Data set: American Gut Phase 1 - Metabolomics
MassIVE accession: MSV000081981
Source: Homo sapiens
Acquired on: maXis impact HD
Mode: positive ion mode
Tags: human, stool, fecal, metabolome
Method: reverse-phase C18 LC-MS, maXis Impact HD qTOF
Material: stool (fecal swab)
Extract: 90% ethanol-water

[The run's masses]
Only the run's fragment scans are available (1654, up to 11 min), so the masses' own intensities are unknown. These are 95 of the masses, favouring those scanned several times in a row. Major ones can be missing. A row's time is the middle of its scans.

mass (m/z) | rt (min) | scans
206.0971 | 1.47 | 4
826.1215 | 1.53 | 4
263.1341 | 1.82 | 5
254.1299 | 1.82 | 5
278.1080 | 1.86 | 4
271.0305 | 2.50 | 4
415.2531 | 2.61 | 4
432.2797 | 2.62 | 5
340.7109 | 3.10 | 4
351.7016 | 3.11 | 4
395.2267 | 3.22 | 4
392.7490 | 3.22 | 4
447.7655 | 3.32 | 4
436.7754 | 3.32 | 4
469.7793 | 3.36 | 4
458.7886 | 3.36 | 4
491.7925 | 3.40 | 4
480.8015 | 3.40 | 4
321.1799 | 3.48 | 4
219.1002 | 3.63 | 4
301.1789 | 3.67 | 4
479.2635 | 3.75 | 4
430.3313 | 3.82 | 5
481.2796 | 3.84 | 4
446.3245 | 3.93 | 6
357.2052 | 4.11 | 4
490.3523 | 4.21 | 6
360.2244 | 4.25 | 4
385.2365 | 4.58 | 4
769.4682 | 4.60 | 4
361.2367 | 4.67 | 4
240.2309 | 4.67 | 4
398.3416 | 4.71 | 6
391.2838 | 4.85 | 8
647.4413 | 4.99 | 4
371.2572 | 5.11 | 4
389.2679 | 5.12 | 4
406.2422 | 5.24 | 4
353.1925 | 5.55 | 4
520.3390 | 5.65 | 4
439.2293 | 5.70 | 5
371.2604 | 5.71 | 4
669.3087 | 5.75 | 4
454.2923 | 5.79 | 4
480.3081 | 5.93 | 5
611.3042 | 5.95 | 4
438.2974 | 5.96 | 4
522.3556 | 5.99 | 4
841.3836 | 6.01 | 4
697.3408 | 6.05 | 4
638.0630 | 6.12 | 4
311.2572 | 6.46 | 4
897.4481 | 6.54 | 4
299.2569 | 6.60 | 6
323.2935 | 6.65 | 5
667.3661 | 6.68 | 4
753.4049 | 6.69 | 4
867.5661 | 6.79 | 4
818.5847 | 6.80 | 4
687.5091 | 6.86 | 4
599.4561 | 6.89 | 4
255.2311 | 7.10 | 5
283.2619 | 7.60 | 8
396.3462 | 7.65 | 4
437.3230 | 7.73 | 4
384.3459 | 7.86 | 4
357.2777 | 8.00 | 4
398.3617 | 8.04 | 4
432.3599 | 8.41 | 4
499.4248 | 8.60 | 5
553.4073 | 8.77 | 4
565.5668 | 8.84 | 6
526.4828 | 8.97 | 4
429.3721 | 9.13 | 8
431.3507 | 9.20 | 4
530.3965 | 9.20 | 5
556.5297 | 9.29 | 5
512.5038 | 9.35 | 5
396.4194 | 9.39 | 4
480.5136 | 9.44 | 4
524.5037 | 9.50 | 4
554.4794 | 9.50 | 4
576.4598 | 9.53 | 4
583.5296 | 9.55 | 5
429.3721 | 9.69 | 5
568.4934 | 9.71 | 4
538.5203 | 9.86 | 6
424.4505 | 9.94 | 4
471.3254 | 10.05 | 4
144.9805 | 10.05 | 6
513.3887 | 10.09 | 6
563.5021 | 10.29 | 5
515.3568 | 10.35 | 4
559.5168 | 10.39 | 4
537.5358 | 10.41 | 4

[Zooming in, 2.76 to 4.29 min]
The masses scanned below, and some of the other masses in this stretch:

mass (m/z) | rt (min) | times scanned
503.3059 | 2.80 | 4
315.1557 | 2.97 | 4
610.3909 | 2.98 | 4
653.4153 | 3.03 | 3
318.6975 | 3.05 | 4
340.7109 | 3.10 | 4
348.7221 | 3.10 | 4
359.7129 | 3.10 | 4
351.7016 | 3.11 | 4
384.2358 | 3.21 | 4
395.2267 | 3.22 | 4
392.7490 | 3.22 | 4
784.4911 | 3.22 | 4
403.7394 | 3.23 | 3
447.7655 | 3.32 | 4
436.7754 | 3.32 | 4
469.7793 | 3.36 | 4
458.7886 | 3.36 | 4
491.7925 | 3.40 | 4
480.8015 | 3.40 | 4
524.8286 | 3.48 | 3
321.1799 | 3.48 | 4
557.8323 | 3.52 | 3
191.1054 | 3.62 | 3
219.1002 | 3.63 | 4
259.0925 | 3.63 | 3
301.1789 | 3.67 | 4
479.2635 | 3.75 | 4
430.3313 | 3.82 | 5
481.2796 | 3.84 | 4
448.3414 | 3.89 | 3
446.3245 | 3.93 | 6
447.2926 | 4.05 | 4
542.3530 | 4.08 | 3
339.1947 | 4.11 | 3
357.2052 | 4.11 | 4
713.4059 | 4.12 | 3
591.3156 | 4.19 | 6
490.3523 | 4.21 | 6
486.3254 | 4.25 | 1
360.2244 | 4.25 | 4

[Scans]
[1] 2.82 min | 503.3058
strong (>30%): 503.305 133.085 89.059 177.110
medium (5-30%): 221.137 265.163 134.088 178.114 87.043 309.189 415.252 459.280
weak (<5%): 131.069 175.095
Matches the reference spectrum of undecaethylene glycol. Formula C22H46O12, ion [M+H]+, structure OCCOCCOCCOCCOCCOCCOCCOCCOCCOCCOCCO.
Assigned peaks: m/z 503.305 C22H47O12+ precursor; m/z 265.163 C12H25O6+ from *CCOCCOCCOCCOCCOCCO; m/z 221.137 C10H21O5+ from *CCOCCOCCOCCOCCO; m/z 177.110 C8H17O4+ from *CCOCCOCCOCCO; m/z 175.095 C8H15O4+; m/z 133.085 C6H13O3+ from *CCOCCOCCO; m/z 131.069 C6H11O3+; m/z 89.059 C4H9O2+ from *CCOCCO; m/z 87.043 C4H7O2+

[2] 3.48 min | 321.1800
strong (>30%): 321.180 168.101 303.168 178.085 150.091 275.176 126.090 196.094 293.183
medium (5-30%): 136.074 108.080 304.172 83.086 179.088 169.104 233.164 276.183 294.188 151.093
C17H25N2O4+; most likely C17H24N2O4 as [M+H]+. No structure assigned. (p = 0.90).
Assigned peaks: m/z 321.180 C17H25N2O4+ precursor; m/z 303.168 C17H23N2O3+ (loss of H2O); m/z 293.183 C16H25N2O3+ (loss of CO); m/z 233.164 C14H21N2O+ (loss of C3H4O3); m/z 196.094 C10H14NO3+; m/z 178.085 C10H12NO2+; m/z 168.101 C9H14NO2+; m/z 136.074 C8H10NO+; m/z 126.090 C7H12NO+; m/z 108.080 C7H10N+; m/z 83.086 C6H11+

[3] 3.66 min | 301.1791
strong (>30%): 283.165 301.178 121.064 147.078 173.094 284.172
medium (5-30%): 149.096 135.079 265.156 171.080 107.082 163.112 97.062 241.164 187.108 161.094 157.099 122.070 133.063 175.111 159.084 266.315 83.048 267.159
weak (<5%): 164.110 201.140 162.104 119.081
Ion formula C19H25O3+; adduct and structure open. (p = 1.00).
Assigned peaks: m/z 301.178 C19H25O3+ precursor; m/z 283.165 C19H23O2+ (loss of H2O); m/z 265.156 C19H21O+ (loss of 2 H2O); m/z 175.111 C12H15O+; m/z 173.094 C12H13O+; m/z 171.080 C12H11O+; m/z 161.094 C11H13O+; m/z 157.099 C12H13+; m/z 149.096 C10H13O+; m/z 147.078 C10H11O+; m/z 135.079 C9H11O+; m/z 121.064 C8H9O+; m/z 83.048 C5H7O+

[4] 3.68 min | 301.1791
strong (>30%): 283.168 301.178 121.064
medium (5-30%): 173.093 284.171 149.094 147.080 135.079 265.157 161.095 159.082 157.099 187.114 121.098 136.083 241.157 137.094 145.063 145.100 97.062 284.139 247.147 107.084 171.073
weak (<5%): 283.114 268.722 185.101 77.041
C19H25O3+; most likely C19H24O3 as [M+H]+. No structure assigned. (p = 0.94).
Candidates for C19H24O3 [M+H]+, with the chance of each: CC12C=CC(=O)C=C1CCC1C2C(O)CC2(C)C(=O)CCC12 (14%); CC12C=CC(=O)CC1=CC(O)C1C2CCC2(C)C(=O)CCC12 (4%); CC12C=CC(=O)C=C1CCC1C2CC(O)C2(C)C(=O)CCC12 (3%); 14-Hydroxyandrosta-1,4-diene-3,17-dione, CC12C=CC(=O)C=C1CCC1C2CCC2(C)C(=O)CCC12O (3%); none of these (76%)
Assigned peaks: m/z 301.178 C19H25O3+ precursor; m/z 283.168 C19H23O2+ (loss of H2O); m/z 265.157 C19H21O+ (loss of 2 H2O); m/z 247.147 C19H19+ (loss of 3 H2O); m/z 241.157 C17H21O+ (loss of C2H4O2); m/z 161.095 C11H13O+; m/z 157.099 C12H13+; m/z 147.080 C10H11O+; m/z 145.100 C11H13+; m/z 145.063 C10H9O+; m/z 135.079 C9H11O+; m/z 121.064 C8H9O+; m/z 107.084 C8H11+

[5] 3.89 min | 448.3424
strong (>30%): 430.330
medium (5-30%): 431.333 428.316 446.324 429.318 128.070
Ion formula C27H46NO4+; adduct and structure open. (p = 1.00).
Assigned peaks: m/z 430.330 C27H44NO3+ (loss of H2O); m/z 128.070 C6H10NO2+

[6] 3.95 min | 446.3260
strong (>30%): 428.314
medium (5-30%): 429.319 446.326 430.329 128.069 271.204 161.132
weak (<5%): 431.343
Ion formula C27H44NO4+; adduct and structure open. (p = 1.00).
Assigned peaks: m/z 446.326 C27H44NO4+ precursor; m/z 428.314 C27H42NO3+ (loss of H2O); m/z 271.204 C19H27O+; m/z 128.069 C6H10NO2+

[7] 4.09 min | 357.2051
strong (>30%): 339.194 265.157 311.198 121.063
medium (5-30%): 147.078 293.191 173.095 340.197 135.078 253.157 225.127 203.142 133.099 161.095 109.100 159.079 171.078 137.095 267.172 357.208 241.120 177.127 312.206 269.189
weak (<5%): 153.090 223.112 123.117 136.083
Ion formula C22H29O4+; adduct and structure open. (p = 1.00).
Assigned peaks: m/z 339.194 C22H27O3+ (loss of H2O); m/z 311.198 C21H27O2+ (loss of CH2O2); m/z 267.172 C19H23O+ (loss of C3H6O3); m/z 265.157 C19H21O+ (loss of C3H8O3); m/z 253.157 C18H21O+; m/z 241.120 C16H17O2+; m/z 203.142 C14H19O+; m/z 177.127 C12H17O+; m/z 173.095 C12H13O+; m/z 171.078 C12H11O+; m/z 161.095 C11H13O+; m/z 159.079 C11H11O+; m/z 153.090 C9H13O2+; m/z 147.078 C10H11O+; m/z 137.095 C9H13O+; m/z 135.078 C9H11O+; m/z 133.099 C10H13+; m/z 121.063 C8H9O+; m/z 109.100 C8H13+

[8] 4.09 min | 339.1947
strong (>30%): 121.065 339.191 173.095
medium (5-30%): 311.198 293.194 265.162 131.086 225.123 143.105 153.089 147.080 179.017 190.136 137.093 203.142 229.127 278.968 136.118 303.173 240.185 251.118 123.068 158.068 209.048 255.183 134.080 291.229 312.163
Ion formula C22H27O3+; adduct and structure open. (p = 0.97).
Candidates, with the chance of each: vamorolone, CC1CC2C3CCC4=CC(=O)C=CC4(C)C3=CCC2(C)C1(O)C(=O)CO as [M+H-H2O]+ (26%); COc1ccc2c(c1)CCC1C2CCC2(C)C(=O)C=CC12CCC=O as [M+H]+ (17%); COc1ccc2c(c1)CCC1C2CCC2(C)C3(O)CCC12C=CC3=O as [M+H]+ (11%); COc1ccc2c(c1)CCC1C3=CC(C)=C(OC(C)=O)C3(C)CCC21 as [M+H]+ (6%); none of these (40%)
Assigned peaks: m/z 339.191 C22H27O3+ precursor; m/z 311.198 C21H27O2+ (loss of CO); m/z 303.173 C22H23O+ (loss of 2 H2O); m/z 240.185 C18H24+•; m/z 203.142 C14H19O+; m/z 173.095 C12H13O+; m/z 153.089 C9H13O2+; m/z 147.080 C10H11O+; m/z 143.105 C8H15O2+; m/z 121.065 C8H9O+

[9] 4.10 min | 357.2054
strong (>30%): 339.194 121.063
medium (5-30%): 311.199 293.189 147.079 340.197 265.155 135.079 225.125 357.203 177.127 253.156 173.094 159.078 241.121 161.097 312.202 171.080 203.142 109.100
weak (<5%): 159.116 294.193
Ion formula C22H29O4+; adduct and structure open. (p = 1.00). Class: Steroids and steroid derivatives.
Assigned peaks: m/z 357.203 C22H29O4+ precursor; m/z 339.194 C22H27O3+ (loss of H2O); m/z 311.199 C21H27O2+ (loss of CH2O2); m/z 293.189 C21H25O+ (loss of CH2O2 + H2O); m/z 265.155 C19H21O+ (loss of C3H8O3); m/z 253.156 C18H21O+; m/z 241.121 C16H17O2+; m/z 225.125 C16H17O+; m/z 203.142 C14H19O+; m/z 177.127 C12H17O+; m/z 173.094 C12H13O+; m/z 171.080 C12H11O+; m/z 159.116 C12H15+; m/z 159.078 C11H11O+; m/z 147.079 C10H11O+; m/z 135.079 C9H11O+; m/z 121.063 C8H9O+; m/z 109.100 C8H13+

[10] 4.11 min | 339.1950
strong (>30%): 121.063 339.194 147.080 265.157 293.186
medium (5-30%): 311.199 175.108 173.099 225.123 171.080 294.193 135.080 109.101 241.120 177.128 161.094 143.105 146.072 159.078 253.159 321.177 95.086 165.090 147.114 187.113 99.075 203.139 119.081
Ion formula C22H27O3+; adduct and structure open. (p = 1.00).
Assigned peaks: m/z 339.194 C22H27O3+ precursor; m/z 311.199 C21H27O2+ (loss of CO); m/z 293.186 C21H25O+ (loss of CH2O2); m/z 265.157 C19H21O+ (loss of C3H6O2); m/z 241.120 C16H17O2+ (loss of C6H10O); m/z 171.080 C12H11O+; m/z 165.090 C10H13O2+; m/z 161.094 C11H13O+; m/z 159.078 C11H11O+; m/z 147.080 C10H11O+; m/z 146.072 C10H10O+•; m/z 143.105 C8H15O2+; m/z 121.063 C8H9O+; m/z 109.101 C8H13+

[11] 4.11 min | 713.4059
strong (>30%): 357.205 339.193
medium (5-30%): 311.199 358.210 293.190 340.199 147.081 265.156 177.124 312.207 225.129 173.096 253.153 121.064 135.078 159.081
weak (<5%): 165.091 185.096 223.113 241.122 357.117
Ion formula C44H57O8+; adduct and structure open. (p = 0.94). Class: Steroids and steroid derivatives.
Assigned peaks: m/z 357.205 C22H29O4+; m/z 339.193 C22H27O3+; m/z 311.199 C21H27O2+; m/z 265.156 C19H21O+; m/z 121.064 C8H9O+

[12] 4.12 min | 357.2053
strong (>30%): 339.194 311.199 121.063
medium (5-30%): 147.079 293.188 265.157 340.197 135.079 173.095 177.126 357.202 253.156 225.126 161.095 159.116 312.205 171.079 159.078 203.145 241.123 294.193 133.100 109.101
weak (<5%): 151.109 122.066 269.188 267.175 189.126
Ion formula C22H29O4+; adduct and structure open. (p = 1.00).
Assigned peaks: m/z 357.202 C22H29O4+ precursor; m/z 339.194 C22H27O3+ (loss of H2O); m/z 311.199 C21H27O2+ (loss of CH2O2); m/z 293.188 C21H25O+ (loss of CH2O2 + H2O); m/z 269.188 C19H25O+ (loss of C3H4O3); m/z 265.157 C19H21O+ (loss of C3H8O3); m/z 253.156 C18H21O+; m/z 225.126 C16H17O+; m/z 189.126 C13H17O+; m/z 177.126 C12H17O+; m/z 173.095 C12H13O+; m/z 171.079 C12H11O+; m/z 161.095 C11H13O+; m/z 159.116 C12H15+; m/z 159.078 C11H11O+; m/z 147.079 C10H11O+; m/z 135.079 C9H11O+; m/z 133.100 C10H13+; m/z 121.063 C8H9O+; m/z 109.101 C8H13+

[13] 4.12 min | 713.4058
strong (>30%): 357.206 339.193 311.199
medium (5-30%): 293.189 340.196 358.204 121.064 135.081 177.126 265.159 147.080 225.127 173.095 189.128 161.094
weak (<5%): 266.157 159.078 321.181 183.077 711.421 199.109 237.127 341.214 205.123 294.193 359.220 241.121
Tentative composition C44H57O8+. This ion alone may not settle the call. (p = 0.86).
Assigned peaks: m/z 359.220 C22H31O4+; m/z 341.214 C15H33O8+; m/z 339.193 C22H27O3+; m/z 321.181 C22H25O2+; m/z 311.199 C21H27O2+; m/z 293.189 C21H25O+; m/z 241.121 C16H17O2+; m/z 199.109 C14H15O+; m/z 177.126 C12H17O+; m/z 173.095 C12H13O+; m/z 161.094 C11H13O+; m/z 147.080 C10H11O+; m/z 121.064 C8H9O+

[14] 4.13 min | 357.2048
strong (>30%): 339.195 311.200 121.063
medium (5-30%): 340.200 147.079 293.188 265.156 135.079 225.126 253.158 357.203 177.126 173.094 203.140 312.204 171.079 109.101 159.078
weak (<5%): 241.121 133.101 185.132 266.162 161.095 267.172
C22H29O4+; most likely C22H28O4 as [M+H]+. No structure assigned. (p = 0.98). Class: Steroids and steroid derivatives.
Candidates for C22H28O4 [M+H]+, with the chance of each: CC(C(=O)O)C1CCC2C3CCC4=CC(=O)C=CC4(C)C3C(=O)CC12C (8%); CC1CC2C3CCC4=CC(=O)C=CC4(C)C3CCC2(C)C1C(=O)C(=O)O (5%); CC(C(=O)O)C1CCC2C3CCC4=CC(=O)C=CC4(C)C3CC(=O)C12C (in silico) (5%); CC1CC2C3CCC4=CC(=O)C=CC4(C)C34OC4CC2(C)C1C(=O)CO (4%); none of these (78%)
Assigned peaks: m/z 357.203 C22H29O4+ precursor; m/z 311.200 C21H27O2+ (loss of CH2O2); m/z 293.188 C21H25O+ (loss of CH2O2 + H2O); m/z 267.172 C19H23O+ (loss of C3H6O3); m/z 265.156 C19H21O+ (loss of C3H8O3); m/z 253.158 C18H21O+; m/z 241.121 C16H17O2+; m/z 225.126 C16H17O+; m/z 177.126 C12H17O+; m/z 173.094 C12H13O+; m/z 171.079 C12H11O+; m/z 161.095 C11H13O+; m/z 159.078 C11H11O+; m/z 147.079 C10H11O+; m/z 135.079 C9H11O+; m/z 133.101 C10H13+; m/z 121.063 C8H9O+; m/z 109.101 C8H13+

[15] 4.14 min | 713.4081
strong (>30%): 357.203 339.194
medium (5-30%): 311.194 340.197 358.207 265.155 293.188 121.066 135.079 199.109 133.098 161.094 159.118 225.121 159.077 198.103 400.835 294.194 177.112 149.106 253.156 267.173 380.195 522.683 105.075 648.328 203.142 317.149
Comes out with scan 14, and the two masses fit one molecule, C22H28O4, as [M+H]+ there and [2M+H]+ here. The ion is then C44H57O8+.
Assigned peaks: m/z 357.203 C22H29O4+; m/z 339.194 C22H27O3+; m/z 293.188 C21H25O+; m/z 267.173 C19H23O+; m/z 265.155 C19H21O+; m/z 253.156 C18H21O+; m/z 203.142 C14H19O+; m/z 199.109 C14H15O+; m/z 161.094 C11H13O+; m/z 135.079 C9H11O+

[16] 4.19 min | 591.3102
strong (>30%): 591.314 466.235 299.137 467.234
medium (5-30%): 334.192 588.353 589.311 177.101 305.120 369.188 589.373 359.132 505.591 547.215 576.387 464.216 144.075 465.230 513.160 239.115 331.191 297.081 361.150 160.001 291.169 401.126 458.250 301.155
Small ions: 144.075 C5H10N3O2+.

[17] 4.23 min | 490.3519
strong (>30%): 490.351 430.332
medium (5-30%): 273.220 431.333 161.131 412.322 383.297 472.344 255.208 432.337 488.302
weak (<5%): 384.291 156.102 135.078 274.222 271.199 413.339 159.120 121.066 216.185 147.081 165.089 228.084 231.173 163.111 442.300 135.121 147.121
Ion formula C29H48NO5+; adduct and structure open. A better scan would help confirm this.

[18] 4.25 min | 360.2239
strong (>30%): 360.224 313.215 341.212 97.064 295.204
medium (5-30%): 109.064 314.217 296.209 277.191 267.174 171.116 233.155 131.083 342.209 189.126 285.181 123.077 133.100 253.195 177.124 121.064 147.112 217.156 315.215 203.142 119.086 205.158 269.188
Small ions: 133.100 C10H13+, 121.064 C8H9O+.

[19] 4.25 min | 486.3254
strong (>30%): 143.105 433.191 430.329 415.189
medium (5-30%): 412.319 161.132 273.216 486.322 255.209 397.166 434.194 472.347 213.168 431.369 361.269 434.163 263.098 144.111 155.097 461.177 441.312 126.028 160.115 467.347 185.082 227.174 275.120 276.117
Ion formula C22H48NO10+; adduct and structure open. A better scan would help confirm this. Much of the strong signal is not assigned to this ion.

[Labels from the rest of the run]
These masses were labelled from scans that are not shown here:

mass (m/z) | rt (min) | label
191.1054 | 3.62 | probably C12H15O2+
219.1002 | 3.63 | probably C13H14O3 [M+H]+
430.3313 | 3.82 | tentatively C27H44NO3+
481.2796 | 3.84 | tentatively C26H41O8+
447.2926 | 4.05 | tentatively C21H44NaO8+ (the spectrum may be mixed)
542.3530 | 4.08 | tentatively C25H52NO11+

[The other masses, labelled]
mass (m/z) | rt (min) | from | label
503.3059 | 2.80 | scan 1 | putatively undecaethylene glycol, C22H46O12 [M+H]+, usually a lab contaminant
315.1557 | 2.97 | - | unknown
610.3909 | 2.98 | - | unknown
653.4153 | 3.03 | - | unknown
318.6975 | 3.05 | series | probably a PEG-type polymer or detergent, one of a series 44.026 Da apart in neutral mass
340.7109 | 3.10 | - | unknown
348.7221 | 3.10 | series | probably a PEG-type polymer or detergent, one of a series 44.026 Da apart in neutral mass
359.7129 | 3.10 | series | probably a PEG-type polymer or detergent, one of a series 44.026 Da apart in neutral mass
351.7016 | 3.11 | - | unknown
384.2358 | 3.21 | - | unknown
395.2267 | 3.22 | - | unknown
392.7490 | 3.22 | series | probably a PEG-type polymer or detergent, one of a series 44.026 Da apart in neutral mass
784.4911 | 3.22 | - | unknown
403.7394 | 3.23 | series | probably a PEG-type polymer or detergent, one of a series 44.026 Da apart in neutral mass
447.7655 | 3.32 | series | probably a PEG-type polymer or detergent, one of a series 44.026 Da apart in neutral mass
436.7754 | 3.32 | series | probably a PEG-type polymer or detergent, one of a series 44.026 Da apart in neutral mass
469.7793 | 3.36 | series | probably a PEG-type polymer or detergent, one of a series 44.026 Da apart in neutral mass
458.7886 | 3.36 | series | probably a PEG-type polymer or detergent, one of a series 44.026 Da apart in neutral mass
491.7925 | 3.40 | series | probably a PEG-type polymer or detergent, one of a series 44.026 Da apart in neutral mass
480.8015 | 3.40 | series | probably a PEG-type polymer or detergent, one of a series 44.026 Da apart in neutral mass
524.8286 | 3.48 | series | probably a PEG-type polymer or detergent, one of a series 44.026 Da apart in neutral mass
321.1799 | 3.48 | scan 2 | probably C17H24N2O4 [M+H]+
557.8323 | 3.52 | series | probably a PEG-type polymer or detergent, one of a series 44.026 Da apart in neutral mass
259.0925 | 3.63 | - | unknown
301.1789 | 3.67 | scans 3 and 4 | probably C19H24O3 [M+H]+
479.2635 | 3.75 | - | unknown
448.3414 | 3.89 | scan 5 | C27H46NO4+
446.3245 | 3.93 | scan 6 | C27H44NO4+
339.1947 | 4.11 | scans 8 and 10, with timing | probably [M+H-H2O]+ of the molecule that gives 357.2052 (C22H28O4)
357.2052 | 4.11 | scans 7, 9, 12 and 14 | probably C22H28O4 [M+H]+
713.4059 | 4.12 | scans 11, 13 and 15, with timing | probably [2M+H]+ of the molecule that gives 357.2052 (C22H28O4)
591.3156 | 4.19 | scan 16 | unknown
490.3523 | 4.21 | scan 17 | probably C29H48NO5+
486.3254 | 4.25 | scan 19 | probably C22H48NO10+ (the spectrum may be mixed)
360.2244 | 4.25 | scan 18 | unknown

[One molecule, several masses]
- At 4.11 min, 3 masses probably come from one molecule, C22H28O4: 357.2052 [M+H]+, 339.1947 [M+H-H2O]+ and 713.4059 [2M+H]+.